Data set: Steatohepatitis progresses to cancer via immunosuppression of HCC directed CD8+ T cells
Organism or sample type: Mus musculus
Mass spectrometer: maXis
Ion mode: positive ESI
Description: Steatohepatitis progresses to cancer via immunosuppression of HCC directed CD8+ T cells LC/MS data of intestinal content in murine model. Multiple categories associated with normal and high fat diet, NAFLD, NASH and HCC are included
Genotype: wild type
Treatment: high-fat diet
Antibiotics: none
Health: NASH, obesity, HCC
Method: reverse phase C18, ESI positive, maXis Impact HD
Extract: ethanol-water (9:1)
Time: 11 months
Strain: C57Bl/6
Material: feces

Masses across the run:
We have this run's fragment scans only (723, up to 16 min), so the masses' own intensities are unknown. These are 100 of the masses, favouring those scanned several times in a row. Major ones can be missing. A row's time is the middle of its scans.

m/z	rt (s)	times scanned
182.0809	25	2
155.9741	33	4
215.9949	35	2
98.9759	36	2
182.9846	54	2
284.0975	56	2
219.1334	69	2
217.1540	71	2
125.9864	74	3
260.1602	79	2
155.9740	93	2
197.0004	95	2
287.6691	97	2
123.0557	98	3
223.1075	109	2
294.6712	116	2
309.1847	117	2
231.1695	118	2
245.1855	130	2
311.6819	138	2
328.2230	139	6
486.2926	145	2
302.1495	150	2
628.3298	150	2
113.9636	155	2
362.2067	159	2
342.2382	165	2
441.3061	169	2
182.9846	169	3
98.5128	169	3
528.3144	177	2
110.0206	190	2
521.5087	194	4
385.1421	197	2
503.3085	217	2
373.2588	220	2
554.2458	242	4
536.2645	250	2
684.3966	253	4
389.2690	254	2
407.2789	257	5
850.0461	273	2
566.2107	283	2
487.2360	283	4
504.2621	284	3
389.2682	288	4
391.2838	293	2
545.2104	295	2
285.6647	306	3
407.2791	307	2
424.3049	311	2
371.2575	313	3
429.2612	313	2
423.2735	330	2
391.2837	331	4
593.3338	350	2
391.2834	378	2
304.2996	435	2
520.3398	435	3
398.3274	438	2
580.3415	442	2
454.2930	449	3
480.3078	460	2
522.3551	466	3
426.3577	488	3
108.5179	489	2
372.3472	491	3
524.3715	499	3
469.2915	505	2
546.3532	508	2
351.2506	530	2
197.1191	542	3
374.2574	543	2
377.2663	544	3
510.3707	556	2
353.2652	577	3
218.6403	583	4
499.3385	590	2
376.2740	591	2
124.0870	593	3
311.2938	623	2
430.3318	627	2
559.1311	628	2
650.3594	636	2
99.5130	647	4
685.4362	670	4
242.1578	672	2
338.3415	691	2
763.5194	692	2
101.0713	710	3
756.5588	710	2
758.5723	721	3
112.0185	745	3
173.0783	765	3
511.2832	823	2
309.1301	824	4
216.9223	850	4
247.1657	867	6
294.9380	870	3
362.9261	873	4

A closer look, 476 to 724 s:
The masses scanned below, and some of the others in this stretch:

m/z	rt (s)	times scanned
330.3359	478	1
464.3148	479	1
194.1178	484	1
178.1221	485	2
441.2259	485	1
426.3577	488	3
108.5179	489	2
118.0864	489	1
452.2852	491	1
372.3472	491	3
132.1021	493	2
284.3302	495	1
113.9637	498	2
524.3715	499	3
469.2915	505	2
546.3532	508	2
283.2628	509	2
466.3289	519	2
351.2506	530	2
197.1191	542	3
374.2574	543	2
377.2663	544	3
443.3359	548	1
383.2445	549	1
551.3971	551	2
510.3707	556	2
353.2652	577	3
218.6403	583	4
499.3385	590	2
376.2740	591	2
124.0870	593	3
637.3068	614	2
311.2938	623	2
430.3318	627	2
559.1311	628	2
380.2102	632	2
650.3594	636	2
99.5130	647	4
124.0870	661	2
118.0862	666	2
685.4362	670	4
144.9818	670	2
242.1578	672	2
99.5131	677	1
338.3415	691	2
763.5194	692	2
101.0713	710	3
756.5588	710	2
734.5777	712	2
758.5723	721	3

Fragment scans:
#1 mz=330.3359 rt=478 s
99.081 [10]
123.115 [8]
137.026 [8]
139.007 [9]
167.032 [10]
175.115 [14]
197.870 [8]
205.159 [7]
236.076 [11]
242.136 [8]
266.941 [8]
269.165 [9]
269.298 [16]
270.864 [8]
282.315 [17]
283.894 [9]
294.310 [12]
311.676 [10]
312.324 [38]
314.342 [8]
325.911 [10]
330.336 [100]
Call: Tentative composition C20H44NO2+.

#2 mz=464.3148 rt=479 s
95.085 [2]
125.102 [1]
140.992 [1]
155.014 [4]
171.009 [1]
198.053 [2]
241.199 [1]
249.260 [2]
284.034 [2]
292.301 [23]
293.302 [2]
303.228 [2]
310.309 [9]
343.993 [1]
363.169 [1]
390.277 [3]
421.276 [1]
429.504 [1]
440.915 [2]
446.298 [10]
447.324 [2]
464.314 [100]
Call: A weak lead: LPE O-18:2, C23H46NO6P, [M+H]+.
Peak formulas, by exact mass:
- 464.314 precursor
- 446.298 C23H45NO5P+ (H2O lost)
- 421.276 C21H42O6P+ (C2H5N lost)
- 390.277 C20H41NO4P+ (C3H6O2 lost)
- 310.309 C20H40NO+
- 292.301 C20H38N+
- 249.260 C18H33+
- 95.085 C7H11+

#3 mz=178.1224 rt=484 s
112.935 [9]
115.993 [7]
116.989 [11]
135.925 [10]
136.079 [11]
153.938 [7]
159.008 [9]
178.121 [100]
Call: Tentative composition C11H16NO+. A better scan would help confirm this.

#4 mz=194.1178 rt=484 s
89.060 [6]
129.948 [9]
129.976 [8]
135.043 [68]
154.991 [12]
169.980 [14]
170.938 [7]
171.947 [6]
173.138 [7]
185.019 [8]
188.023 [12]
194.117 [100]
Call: Tentative composition C11H16NO2+.

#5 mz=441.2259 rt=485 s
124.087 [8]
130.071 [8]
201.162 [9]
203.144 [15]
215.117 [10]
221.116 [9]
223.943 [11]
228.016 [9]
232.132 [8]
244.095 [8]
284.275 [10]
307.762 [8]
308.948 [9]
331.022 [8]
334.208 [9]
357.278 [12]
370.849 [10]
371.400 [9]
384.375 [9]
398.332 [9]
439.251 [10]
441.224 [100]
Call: Tentative composition C24H34NaO6+. A better scan would help confirm this.

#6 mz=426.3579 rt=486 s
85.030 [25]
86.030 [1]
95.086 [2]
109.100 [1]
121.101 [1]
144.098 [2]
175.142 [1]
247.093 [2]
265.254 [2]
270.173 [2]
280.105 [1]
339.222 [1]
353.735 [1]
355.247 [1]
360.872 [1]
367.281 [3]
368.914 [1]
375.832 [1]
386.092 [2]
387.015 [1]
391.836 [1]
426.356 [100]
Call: Ion formula C25H48NO4+; adduct and structure open. Class: Fatty Acyls.
Peak formulas, by exact mass:
- 426.356 precursor
- 367.281 C22H39O4+ (C3H9N lost)
- 265.254 C18H33O+
- 121.101 C9H13+
- 109.100 C8H13+
- 95.086 C7H11+
- 85.030 C4H5O2+

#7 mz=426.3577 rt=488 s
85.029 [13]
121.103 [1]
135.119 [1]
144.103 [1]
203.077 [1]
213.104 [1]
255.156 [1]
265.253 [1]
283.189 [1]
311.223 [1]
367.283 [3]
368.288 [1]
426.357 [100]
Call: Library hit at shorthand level: CAR 18:1 | C25H47NO4 | [M+H]+. Double-bond position and branching are not determined. Belongs to acylcarnitine.
Peak formulas, by exact mass:
- 426.357 precursor
- 367.283 C22H39O4+ (C3H9N lost)
- 311.223 C18H31O4+
- 283.189 C16H27O4+
- 265.253 C18H33O+
- 144.103 C7H14NO2+
- 85.029 C4H5O2+

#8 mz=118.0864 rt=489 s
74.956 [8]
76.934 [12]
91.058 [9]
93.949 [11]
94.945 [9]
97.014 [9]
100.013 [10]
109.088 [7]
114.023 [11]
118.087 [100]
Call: Tentative composition C5H12NO2+.

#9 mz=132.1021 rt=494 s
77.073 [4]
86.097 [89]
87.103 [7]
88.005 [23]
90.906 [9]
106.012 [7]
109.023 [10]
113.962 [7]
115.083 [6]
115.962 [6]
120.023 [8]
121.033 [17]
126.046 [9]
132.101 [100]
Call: C6H14NO2+; most likely C6H13NO2 as [M+H]+. No structure assigned.
Peak formulas, by exact mass:
- 132.101 precursor
- 86.097 C5H12N+ (CH2O2 lost)
Possible structures for C6H13NO2 [M+H]+ (probability):
- Leucine, CC(C)CC(N)C(=O)O, p=8%
- Isoleucine, CCC(C)C(N)C(=O)O, p=5%
- not listed, p=87%

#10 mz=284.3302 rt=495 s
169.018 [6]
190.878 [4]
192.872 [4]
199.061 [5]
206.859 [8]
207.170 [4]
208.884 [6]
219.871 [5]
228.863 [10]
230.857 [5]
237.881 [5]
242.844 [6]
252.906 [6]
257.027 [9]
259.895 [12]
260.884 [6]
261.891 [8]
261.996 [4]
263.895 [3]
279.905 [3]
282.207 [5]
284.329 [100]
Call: Tentative composition C19H42N+. A better scan would help confirm this.

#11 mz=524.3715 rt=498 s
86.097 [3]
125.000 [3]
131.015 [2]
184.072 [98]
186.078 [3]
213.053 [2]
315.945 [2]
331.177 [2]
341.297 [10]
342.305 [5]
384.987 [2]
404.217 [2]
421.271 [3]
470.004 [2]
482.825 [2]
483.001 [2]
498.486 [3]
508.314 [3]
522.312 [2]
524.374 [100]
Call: Ion formula C26H55NO7P+; adduct and structure open. Class: Glycerophospholipids.
Peak formulas, by exact mass:
- 524.374 precursor
- 184.072 C5H15NO4P+

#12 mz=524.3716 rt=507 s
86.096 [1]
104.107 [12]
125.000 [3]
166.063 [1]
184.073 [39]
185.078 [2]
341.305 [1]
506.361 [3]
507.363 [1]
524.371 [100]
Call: lysophosphatidylcholine; LPC 18:0; C26H54NO7P; [M+H]+. Branching and the place of the chain on the backbone are not determined.
Peak formulas, by exact mass:
- 524.371 precursor
- 506.361 C26H53NO6P+ (H2O lost)
- 184.073 C5H15NO4P+
- 125.000 C2H6O4P+
- 104.107 C5H14NO+

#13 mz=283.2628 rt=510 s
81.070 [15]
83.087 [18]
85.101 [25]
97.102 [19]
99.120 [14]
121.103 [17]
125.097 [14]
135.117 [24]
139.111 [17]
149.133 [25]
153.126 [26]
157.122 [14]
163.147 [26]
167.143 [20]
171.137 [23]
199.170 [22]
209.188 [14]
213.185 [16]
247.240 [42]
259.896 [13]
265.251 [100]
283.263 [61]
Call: Ion formula C18H35O2+; adduct and structure open. Class: Fatty Acyls.
Peak formulas, by exact mass:
- 283.263 precursor
- 265.251 C18H33O+ (H2O lost)
- 247.240 C18H31+ (2 H2O lost)
- 213.185 C13H25O2+ (C5H10 lost)
- 209.188 C14H25O+ (C4H10O lost)
- 199.170 C12H23O2+ (C6H12 lost)
- 171.137 C10H19O2+
- 167.143 C11H19O+
- 157.122 C9H17O2+
- 153.126 C10H17O+
- 149.133 C11H17+
- 139.111 C9H15O+
- 135.117 C10H15+
- 125.097 C8H13O+
- 121.103 C9H13+
- 97.102 C7H13+
- 85.101 C6H13+
- 83.087 C6H11+
- 81.070 C6H9+

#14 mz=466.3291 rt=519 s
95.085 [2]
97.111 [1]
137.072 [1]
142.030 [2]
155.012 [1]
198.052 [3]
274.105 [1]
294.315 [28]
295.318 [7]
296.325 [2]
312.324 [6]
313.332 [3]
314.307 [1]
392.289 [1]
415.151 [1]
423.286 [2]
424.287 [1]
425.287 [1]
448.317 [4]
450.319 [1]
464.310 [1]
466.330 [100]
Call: C23H49NO6P+; most likely C23H48NO6P as [M+H]+. No structure assigned. Class: Glycerophospholipids.
Peak formulas, by exact mass:
- 466.330 precursor
- 448.317 C23H47NO5P+ (H2O lost)
- 423.286 C21H44O6P+ (C2H5N lost)
- 392.289 C20H43NO4P+ (C3H6O2 lost)
- 312.324 C20H42NO+
- 294.315 C20H40N+
- 198.052 C5H13NO5P+
- 95.085 C7H11+
Possible structures for C23H48NO6P [M+H]+ (probability):
- CCCCCCCCC=CCCCCCCCCNCCOP(=O)(O)OCC(O)CO (in silico), p=9%
- not listed, p=91%

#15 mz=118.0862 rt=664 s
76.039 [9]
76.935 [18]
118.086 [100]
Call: Ion formula C5H12NO2+; adduct and structure open. A better scan would help confirm this.

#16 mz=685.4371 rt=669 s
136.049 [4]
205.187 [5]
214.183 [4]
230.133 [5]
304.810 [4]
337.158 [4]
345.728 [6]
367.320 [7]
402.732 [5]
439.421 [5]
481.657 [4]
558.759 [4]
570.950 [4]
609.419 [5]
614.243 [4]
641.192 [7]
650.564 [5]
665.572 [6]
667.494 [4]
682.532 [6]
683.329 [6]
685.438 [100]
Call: Ion formula C42H63NaO4P+; adduct and structure open. This ion alone may not settle the call.

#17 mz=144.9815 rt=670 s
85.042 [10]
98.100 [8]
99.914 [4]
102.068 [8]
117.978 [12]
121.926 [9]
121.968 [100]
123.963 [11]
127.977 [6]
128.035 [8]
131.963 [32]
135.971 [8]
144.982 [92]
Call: Reads as inorganic or metal-containing ion.

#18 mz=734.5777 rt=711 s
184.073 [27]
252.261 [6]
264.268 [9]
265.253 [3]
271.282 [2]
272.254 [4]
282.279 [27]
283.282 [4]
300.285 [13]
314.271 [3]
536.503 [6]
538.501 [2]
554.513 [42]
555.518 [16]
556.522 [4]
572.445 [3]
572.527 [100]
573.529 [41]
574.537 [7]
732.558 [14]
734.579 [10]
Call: C40H80NO10+; most likely C40H79NO10 as [M+H]+. No structure assigned. Class: Sphingolipids.
Peak formulas, by exact mass:
- 734.579 precursor
- 574.537 C34H72NO5+
- 572.527 C34H70NO5+
- 554.513 C34H68NO4+
- 536.503 C34H66NO3+
- 282.279 C18H36NO+
- 264.268 C18H34N+

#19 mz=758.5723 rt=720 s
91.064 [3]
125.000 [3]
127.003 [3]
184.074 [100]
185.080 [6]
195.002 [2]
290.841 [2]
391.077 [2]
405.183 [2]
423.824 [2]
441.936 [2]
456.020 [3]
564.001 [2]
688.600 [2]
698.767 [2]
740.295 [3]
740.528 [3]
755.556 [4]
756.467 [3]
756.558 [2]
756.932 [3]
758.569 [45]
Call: PC 34:2, C42H80NO8P, [M+H]+; phosphatidylcholine by its class-specific fragments. Sum composition; the individual chains are not resolved.
Peak formulas, by exact mass:
- 758.569 precursor
- 184.074 C5H15NO4P+

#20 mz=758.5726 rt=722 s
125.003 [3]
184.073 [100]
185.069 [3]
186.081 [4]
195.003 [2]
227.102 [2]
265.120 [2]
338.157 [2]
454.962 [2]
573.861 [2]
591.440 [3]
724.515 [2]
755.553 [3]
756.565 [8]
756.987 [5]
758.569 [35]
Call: [M+H]+ of PC 34:2, C42H80NO8P (rule-based lipid annotation). Sum composition; the individual chains are not resolved.
Peak formulas, by exact mass:
- 184.073 C5H15NO4P+

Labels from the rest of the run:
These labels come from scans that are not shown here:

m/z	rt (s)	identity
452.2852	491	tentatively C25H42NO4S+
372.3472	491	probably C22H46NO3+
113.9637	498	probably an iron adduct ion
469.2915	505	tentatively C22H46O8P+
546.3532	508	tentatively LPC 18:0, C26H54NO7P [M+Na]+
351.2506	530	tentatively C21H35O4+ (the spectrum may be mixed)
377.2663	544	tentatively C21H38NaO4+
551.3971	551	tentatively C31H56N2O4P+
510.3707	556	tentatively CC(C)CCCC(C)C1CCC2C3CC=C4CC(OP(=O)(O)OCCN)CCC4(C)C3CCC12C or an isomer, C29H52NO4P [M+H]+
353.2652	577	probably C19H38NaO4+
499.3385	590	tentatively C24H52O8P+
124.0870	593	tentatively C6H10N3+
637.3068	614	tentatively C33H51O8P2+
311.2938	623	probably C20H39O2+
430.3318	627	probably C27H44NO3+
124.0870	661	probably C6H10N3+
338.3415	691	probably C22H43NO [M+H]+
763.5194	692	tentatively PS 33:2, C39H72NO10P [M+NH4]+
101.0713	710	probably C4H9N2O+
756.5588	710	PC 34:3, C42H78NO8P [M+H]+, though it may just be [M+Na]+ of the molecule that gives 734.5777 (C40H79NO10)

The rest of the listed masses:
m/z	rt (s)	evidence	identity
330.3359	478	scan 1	tentatively C20H44NO2+
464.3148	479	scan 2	tentatively LPE O-18:2, C23H46NO6P [M+H]+
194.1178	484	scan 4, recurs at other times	tentatively C11H16NO2+ (perhaps background, or a peak's tail)
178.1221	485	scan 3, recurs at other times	tentatively C11H16NO+ (perhaps background, or a peak's tail)
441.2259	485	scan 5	tentatively C24H34NaO6+
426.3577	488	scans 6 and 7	putatively CAR 18:1, C25H47NO4 [M+H]+
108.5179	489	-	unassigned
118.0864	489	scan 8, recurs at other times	tentatively C5H12NO2+ (perhaps background, or a peak's tail)
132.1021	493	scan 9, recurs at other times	probably C6H13NO2 [M+H]+ (perhaps background, or a peak's tail)
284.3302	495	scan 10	tentatively C19H42N+
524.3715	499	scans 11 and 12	LPC 18:0, C26H54NO7P [M+H]+
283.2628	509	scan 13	C18H35O2+
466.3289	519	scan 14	probably C23H48NO6P [M+H]+
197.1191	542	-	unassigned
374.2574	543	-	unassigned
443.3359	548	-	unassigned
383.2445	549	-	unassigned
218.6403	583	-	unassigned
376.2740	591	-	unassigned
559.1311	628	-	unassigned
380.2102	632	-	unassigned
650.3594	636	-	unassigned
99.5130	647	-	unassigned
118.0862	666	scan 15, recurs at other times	probably C5H12NO2+ (perhaps background, or a peak's tail)
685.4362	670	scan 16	probably C42H63NaO4P+
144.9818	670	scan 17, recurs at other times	probably an inorganic or metal-containing ion (perhaps background, or a peak's tail)
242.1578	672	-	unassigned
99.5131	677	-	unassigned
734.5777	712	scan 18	probably C40H79NO10 [M+H]+
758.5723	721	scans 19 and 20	PC 34:2, C42H80NO8P [M+H]+